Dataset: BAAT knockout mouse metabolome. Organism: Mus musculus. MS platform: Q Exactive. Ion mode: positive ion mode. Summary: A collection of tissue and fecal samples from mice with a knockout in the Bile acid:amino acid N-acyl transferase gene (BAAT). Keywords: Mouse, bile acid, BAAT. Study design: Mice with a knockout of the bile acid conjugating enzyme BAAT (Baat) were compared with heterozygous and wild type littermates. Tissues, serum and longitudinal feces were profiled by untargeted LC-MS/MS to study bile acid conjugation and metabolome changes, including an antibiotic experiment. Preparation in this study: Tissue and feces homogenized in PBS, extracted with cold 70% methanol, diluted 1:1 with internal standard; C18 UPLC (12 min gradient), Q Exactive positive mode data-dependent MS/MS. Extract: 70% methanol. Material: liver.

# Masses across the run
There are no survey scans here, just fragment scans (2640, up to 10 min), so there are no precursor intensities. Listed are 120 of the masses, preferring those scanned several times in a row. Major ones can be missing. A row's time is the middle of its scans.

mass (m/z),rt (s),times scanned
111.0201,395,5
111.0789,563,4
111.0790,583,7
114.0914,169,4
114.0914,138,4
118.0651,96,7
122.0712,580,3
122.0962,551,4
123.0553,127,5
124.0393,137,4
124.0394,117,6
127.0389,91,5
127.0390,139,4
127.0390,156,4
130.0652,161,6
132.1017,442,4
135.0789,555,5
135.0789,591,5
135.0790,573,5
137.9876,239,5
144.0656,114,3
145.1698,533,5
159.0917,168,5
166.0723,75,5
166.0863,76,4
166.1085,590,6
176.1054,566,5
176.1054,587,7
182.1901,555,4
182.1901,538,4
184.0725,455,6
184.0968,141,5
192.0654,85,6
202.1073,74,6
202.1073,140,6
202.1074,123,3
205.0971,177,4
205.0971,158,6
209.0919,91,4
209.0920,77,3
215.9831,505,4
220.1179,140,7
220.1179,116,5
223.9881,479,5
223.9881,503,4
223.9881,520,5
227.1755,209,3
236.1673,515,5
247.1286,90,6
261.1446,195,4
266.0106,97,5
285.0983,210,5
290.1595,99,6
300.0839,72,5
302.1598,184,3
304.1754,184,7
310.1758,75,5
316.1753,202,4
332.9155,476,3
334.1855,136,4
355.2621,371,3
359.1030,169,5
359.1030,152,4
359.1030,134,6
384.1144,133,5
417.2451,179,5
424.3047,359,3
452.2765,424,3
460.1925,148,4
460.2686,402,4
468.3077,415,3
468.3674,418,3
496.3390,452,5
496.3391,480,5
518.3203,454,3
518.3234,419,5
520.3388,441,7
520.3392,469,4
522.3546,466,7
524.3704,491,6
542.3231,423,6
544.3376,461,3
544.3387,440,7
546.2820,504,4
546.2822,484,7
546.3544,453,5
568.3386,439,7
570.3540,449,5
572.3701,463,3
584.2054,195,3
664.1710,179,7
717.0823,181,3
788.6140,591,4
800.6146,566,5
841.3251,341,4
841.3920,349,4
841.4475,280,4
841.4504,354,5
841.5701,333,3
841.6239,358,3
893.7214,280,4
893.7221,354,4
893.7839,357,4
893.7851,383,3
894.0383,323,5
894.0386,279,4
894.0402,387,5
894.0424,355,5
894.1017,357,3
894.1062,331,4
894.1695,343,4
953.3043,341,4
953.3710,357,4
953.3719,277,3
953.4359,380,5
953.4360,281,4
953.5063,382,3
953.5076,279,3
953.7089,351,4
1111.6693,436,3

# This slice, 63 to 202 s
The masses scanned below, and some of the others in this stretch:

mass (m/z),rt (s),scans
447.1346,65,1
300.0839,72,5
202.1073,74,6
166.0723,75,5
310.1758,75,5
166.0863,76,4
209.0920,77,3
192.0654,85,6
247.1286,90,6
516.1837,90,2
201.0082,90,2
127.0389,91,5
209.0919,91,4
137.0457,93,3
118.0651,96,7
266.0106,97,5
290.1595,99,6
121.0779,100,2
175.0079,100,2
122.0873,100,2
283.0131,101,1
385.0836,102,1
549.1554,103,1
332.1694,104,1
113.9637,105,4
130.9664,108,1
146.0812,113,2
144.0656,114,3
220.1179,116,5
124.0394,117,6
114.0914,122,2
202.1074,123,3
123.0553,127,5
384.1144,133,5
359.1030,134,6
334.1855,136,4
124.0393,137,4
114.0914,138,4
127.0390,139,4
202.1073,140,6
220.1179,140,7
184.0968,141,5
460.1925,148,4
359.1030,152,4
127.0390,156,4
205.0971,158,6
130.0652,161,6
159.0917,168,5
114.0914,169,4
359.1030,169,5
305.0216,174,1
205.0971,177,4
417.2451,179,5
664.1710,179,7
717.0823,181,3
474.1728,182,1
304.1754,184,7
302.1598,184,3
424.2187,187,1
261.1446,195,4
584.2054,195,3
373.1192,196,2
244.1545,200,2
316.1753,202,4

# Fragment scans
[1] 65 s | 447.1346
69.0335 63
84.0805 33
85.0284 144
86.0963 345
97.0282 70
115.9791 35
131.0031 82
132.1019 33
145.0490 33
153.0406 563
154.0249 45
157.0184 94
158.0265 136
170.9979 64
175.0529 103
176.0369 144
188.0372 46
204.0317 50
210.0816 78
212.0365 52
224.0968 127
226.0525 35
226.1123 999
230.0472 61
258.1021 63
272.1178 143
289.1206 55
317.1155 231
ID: Low-mass fragments fit 97.0282 C5H5O2+, 86.0963 C5H12N+, 85.0284 C4H5O2+, 69.0335 C4H5O+. Often a marker: 86.0963 (leucine or isoleucine immonium); isomers are possible. No formula scored well. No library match.

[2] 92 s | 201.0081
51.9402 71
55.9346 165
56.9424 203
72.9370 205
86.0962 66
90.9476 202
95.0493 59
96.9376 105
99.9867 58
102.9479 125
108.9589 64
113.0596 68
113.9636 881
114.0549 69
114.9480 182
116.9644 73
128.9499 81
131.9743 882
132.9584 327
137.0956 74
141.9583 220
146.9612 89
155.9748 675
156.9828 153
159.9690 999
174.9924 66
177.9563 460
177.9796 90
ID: Likely inorganic or metal-containing ion. Confidence 0.80.

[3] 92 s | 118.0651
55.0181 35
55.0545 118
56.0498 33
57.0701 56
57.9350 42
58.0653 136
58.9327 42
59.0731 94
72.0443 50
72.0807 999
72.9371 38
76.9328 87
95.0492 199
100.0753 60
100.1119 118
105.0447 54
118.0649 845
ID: Composition C8H8N+; not identified further.

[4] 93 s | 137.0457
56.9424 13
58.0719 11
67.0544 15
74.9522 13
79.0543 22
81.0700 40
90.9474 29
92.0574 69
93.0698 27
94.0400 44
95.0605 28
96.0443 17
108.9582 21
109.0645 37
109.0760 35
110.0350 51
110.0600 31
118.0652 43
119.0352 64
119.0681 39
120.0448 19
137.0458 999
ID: Ion C5H5N4O+, likely [M+H]+ of C5H4N4O; structure open.

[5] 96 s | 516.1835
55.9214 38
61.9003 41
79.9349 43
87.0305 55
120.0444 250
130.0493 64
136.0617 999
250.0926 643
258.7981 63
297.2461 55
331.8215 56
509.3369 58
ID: Ion C22H26N7O8+, likely [M+H]+ of C22H25N7O8; structure open. Confidence 0.72.
Peak formulas, by exact mass:
  120.0444: C7H6NO+
  130.0493: C5H8NO3+
  136.0617: C5H6N5+

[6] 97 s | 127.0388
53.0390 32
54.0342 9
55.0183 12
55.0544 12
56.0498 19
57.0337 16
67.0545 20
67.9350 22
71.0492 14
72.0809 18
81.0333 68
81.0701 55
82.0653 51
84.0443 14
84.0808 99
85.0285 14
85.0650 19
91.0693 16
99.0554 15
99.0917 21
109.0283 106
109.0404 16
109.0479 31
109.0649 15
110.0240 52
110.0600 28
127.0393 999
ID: Precursor loses H2O to 109.0283, C2H2O to 85.0285, CH2O2 to 81.0333, C2H2O3 to 53.0390. Low-mass fragments fit 109.0283 C6H5O2+, 85.0285 C4H5O2+, 81.0333 C5H5O+, 71.0492 C4H7O+, 67.0545 C5H7+, 57.0337 C3H5O+, 55.0544 C4H7+, 55.0183 C3H3O+, 54.0342 C3H4N+, 53.0390 C4H5+. No formula scored well. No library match.

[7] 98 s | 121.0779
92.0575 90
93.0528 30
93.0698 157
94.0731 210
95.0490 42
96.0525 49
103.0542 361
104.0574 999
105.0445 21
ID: Low-mass fragments fit 93.0698 C7H9+. No formula scored well. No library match.

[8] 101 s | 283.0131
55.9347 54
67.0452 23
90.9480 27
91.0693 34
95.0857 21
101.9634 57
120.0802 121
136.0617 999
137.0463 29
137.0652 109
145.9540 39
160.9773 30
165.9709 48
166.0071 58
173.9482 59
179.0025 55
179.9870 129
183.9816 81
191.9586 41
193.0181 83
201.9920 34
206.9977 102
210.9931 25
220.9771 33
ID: Probably not a sample metabolite as such: iron adduct ion, FeC10H13NO5+. Confidence 0.77.

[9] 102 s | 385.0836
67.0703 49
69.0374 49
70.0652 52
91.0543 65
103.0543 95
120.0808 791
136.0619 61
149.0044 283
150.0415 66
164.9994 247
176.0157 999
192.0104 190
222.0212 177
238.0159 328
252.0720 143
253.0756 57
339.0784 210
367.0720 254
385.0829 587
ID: Precursor loses CH2O2 to 339.0784. Low-mass fragments fit 103.0543 C8H7+, 91.0543 C7H7+, 70.0652 C4H8N+. No formula scored well. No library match.

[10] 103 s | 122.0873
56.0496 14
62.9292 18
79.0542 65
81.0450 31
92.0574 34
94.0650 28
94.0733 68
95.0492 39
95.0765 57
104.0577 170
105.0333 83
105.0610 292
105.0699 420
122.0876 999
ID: Precursor loses NH3 to 105.0610, HCN to 95.0765. No formula scored well. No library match.

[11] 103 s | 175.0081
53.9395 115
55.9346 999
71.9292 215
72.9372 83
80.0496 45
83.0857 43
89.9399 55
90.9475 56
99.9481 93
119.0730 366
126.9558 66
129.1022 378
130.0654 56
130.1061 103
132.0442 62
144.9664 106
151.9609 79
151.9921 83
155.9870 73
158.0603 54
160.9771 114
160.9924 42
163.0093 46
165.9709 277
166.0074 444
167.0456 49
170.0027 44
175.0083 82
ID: Probably not a sample metabolite as such: iron adduct ion, FeC8H9N+. Confidence 0.96.

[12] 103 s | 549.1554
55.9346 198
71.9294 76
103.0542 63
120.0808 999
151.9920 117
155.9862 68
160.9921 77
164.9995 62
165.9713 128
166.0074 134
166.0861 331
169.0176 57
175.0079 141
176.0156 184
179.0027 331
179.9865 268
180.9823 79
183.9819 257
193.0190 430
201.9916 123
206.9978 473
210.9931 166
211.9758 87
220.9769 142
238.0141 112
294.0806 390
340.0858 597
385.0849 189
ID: Low-mass fragments fit 103.0542 C8H7+. No formula scored well. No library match.

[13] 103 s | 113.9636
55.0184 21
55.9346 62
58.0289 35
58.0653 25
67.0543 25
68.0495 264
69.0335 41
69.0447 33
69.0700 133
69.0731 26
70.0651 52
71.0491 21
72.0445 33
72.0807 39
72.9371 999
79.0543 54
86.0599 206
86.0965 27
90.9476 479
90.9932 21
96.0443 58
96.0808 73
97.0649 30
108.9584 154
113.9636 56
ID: Probably not a sample metabolite as such: iron adduct ion, FeC2H4NO+. Confidence 0.97.

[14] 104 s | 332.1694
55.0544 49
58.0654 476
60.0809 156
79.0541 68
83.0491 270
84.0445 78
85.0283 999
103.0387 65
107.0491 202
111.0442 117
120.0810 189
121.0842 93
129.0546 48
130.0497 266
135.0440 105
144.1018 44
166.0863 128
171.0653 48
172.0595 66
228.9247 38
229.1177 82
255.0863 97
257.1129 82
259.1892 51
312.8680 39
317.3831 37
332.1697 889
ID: Likely the lipid CAR 8:2;O3 (C15H25NO7, [M+H]+). Confidence 0.79.
Peak formulas, by exact mass:
  55.0544: C4H7+
  58.0654: C3H8N+
  60.0809: C3H10N+
  79.0541: C6H7+
  83.0491: C5H7O+
  84.0445: C4H6NO+
  85.0283: C4H5O2+
  103.0387: C4H7O3+
  107.0491: C7H7O+
  111.0442: C6H7O2+
  129.0546: C6H9O3+
  130.0497: C5H8NO3+
  135.0440: C8H7O2+
  144.1018: C7H14NO2+
  166.0863: C9H12NO2+
  171.0653: C8H11O4+
  172.0595: C7H10NO4+
  255.0863: C12H15O6+
  332.1697: C15H26NO7+ (precursor)

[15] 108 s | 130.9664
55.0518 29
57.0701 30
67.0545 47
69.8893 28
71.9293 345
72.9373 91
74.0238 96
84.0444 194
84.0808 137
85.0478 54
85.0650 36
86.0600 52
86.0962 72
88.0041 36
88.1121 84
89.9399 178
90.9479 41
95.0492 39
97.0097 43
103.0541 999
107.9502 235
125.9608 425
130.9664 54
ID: Probably not a sample metabolite as such: iron adduct ion, FeC2H5NO2+. Confidence 0.97.

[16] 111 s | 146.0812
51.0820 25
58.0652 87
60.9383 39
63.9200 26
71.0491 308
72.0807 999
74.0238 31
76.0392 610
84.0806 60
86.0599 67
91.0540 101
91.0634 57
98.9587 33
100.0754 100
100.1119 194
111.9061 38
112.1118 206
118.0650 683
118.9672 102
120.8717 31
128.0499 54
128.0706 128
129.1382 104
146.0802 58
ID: [M+H]+ of C6H11NO3; best candidate, uncertain: N-Isobutyrylglycine, CC(C)C(=O)NCC(=O)O. Confidence 0.65. Class: Carboxylic acids and derivatives.
Structure candidates for C6H11NO3 [M+H]+, most likely first:
  N-Isobutyrylglycine, CC(C)C(=O)NCC(=O)O: 65%
  N-butyrylglycine, CCCC(=O)NCC(=O)O: 7%
  other: 28%
Peak formulas, by exact mass:
  58.0652: C3H8N+ (loss of C3H4O3)
  71.0491: C4H7O+ (loss of C2H5NO2)
  72.0807: C4H10N+ (loss of C2H2O3)
  76.0392: C2H6NO2+ (loss of C4H6O)
  84.0806: C5H10N+ (loss of CH2O3)
  86.0599: C4H8NO+ (loss of C2H4O2)
  100.0754: C5H10NO+ (loss of CH2O2)
  128.0706: C6H10NO2+ (loss of H2O)
  146.0802: C6H12NO3+ (precursor)

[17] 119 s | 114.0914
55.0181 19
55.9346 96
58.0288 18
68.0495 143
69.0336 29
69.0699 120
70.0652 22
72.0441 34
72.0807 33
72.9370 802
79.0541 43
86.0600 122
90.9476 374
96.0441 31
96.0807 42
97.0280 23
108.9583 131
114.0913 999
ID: Ion C6H12NO+, likely [M+H]+ of C6H11NO; structure open.

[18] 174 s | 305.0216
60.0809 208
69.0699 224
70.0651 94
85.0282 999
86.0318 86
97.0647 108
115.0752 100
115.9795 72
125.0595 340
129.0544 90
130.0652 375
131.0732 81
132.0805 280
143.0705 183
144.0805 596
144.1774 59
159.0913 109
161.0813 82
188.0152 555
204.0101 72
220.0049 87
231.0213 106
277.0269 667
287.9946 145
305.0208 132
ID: Probably not a sample metabolite as such: iron adduct ion, FeC12H13N2O4+. Confidence 0.57.

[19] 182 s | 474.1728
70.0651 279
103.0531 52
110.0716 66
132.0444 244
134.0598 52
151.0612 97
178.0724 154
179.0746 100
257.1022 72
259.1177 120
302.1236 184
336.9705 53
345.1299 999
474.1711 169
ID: [M+H]+ of C20H23N7O7; best candidate, uncertain: Folinic acid, Nc1nc(=O)c2c([nH]1)NCC(CNc1ccc(C(=O)NC(CCC(=O)O)C(=O)O)cc1)N2C=O. Confidence 0.68.
Structure candidates for C20H23N7O7 [M+H]+, most likely first:
  Folinic acid, Nc1nc(=O)c2c([nH]1)NCC(CNc1ccc(C(=O)NC(CCC(=O)O)C(=O)O)cc1)N2C=O: 68%
  other: 32%
Peak formulas, by exact mass:
  70.0651: C4H8N+
  103.0531: C8H7+
  110.0716: C5H8N3+
  132.0444: C8H6NO+
  134.0598: C8H8NO+
  151.0612: C6H7N4O+
  178.0724: C7H8N5O+
  345.1299: C15H17N6O4+
  474.1711: C20H24N7O7+ (precursor)

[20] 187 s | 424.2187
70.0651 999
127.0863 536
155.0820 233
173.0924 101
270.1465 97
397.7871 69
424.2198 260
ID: [M+H]+ of C19H29N5O6; probably NCC(=O)N1CCCC1C(=O)N1CCCC1C(=O)NCC(=O)N1CCCC1C(=O)O or a near isomer. Confidence 0.76.
Peak formulas, by exact mass:
  70.0651: C4H8N+
  127.0863: C6H11N2O+
  155.0820: C7H11N2O2+
  173.0924: C7H13N2O3+
  424.2198: C19H30N5O6+ (precursor)

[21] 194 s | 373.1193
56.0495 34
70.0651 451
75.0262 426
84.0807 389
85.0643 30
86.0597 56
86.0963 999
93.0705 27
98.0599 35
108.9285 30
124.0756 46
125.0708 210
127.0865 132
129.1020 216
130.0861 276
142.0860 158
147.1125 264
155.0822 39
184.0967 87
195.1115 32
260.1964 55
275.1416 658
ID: Precursor loses H3PO4 to 275.1416. Low-mass fragments fit 147.1125 C6H15N2O2+, 142.0860 C7H12NO2+, 130.0861 C6H12NO2+, 127.0865 C6H11N2O+, 125.0708 C6H9N2O+, 86.0963 C5H12N+, 86.0597 C4H8NO+, 84.0807 C5H10N+, 70.0651 C4H8N+. Often a marker: 86.0963 (leucine or isoleucine immonium), 84.0807 (lysine or pipecolate immonium), 70.0651 (proline immonium); isomers are possible. No formula scored well. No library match.

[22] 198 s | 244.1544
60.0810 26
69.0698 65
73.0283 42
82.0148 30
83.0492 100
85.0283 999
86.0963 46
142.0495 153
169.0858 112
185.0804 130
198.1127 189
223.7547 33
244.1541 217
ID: Fragments are those of a acylcarnitine. Mass fits CAR 5:1, C12H21NO4, as [M+H]+.
Peak formulas, by exact mass:
  69.0698: C5H9+
  73.0283: C3H5O2+
  83.0492: C5H7O+
  85.0283: C4H5O2+
  86.0963: C5H12N+
  142.0495: C6H8NO3+
  169.0858: C9H13O3+ (loss of C3H9NO)
  185.0804: C9H13O4+ (loss of C3H9N)
  198.1127: C10H16NO3+ (loss of C2H6O)
  244.1541: C12H22NO4+ (precursor)

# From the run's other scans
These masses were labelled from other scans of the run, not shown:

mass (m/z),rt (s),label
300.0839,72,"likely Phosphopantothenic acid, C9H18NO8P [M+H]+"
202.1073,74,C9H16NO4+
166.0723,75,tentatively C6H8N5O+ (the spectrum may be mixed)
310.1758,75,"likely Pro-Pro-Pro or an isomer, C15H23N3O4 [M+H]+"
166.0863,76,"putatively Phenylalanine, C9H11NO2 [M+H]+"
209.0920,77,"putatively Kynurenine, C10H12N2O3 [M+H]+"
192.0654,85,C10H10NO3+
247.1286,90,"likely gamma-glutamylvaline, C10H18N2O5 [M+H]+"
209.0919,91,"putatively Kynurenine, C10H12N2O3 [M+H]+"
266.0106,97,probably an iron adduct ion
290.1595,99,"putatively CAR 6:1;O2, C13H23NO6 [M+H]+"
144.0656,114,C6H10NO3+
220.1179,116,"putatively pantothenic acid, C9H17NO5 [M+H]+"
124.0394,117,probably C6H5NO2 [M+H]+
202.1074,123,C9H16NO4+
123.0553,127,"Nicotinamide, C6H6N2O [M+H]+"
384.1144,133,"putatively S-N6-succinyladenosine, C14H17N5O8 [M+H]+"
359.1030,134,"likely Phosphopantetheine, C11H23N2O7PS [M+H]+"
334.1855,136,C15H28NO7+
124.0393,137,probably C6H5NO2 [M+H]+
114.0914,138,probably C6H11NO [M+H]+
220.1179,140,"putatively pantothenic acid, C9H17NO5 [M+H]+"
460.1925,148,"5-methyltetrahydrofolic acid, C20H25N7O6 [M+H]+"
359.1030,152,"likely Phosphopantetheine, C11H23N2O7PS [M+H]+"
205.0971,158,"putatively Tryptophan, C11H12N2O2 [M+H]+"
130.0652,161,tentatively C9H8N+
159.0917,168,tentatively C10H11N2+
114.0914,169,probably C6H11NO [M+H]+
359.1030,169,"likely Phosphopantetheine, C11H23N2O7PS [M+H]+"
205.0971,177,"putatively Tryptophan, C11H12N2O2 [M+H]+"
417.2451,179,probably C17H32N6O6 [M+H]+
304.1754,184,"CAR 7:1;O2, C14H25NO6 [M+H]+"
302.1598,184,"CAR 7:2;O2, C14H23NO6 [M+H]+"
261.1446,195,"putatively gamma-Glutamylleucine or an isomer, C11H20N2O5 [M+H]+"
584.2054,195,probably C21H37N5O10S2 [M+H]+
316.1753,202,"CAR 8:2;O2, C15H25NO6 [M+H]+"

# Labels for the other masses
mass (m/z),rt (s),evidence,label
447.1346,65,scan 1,unassigned
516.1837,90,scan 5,probably C22H25N7O8 [M+H]+
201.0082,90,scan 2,probably an inorganic or metal-containing ion
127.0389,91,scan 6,unassigned
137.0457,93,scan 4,probably C5H4N4O [M+H]+
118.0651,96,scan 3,probably C8H8N+
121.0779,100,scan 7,unassigned
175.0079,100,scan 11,probably an iron adduct ion
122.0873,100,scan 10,unassigned
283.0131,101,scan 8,probably an iron adduct ion
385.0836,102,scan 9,unassigned
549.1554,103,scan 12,unassigned
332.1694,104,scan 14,"likely CAR 8:2;O3, C15H25NO7 [M+H]+"
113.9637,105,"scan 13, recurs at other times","probably an iron adduct ion (perhaps background, or a peak's tail)"
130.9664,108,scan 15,probably an iron adduct ion
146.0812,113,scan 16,"tentatively N-Isobutyrylglycine, C6H11NO3 [M+H]+"
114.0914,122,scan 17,probably C6H11NO [M+H]+
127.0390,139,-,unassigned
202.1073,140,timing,probably [M+H-H2O]+ of the molecule that gives 220.1179 (putatively pantothenic acid)
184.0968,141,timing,probably [M+H-2H2O]+ of the molecule that gives 220.1179 (putatively pantothenic acid)
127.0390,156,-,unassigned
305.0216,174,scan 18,probably an iron adduct ion
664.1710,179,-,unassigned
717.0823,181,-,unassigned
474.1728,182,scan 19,"tentatively Folinic acid, C20H23N7O7 [M+H]+"
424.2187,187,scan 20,"likely NCC(=O)N1CCCC1C(=O)N1CCCC1C(=O)NCC(=O)N1CCCC1C(=O)O or an isomer, C19H29N5O6 [M+H]+"
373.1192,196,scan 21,unassigned
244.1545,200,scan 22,"CAR 5:1, C12H21NO4 [M+H]+"

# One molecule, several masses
- At 140 s, 3 masses probably come from one molecule, putatively pantothenic acid (C9H17NO5): 220.1179 [M+H]+, 202.1073 [M+H-H2O]+ and 184.0968 [M+H-2H2O]+.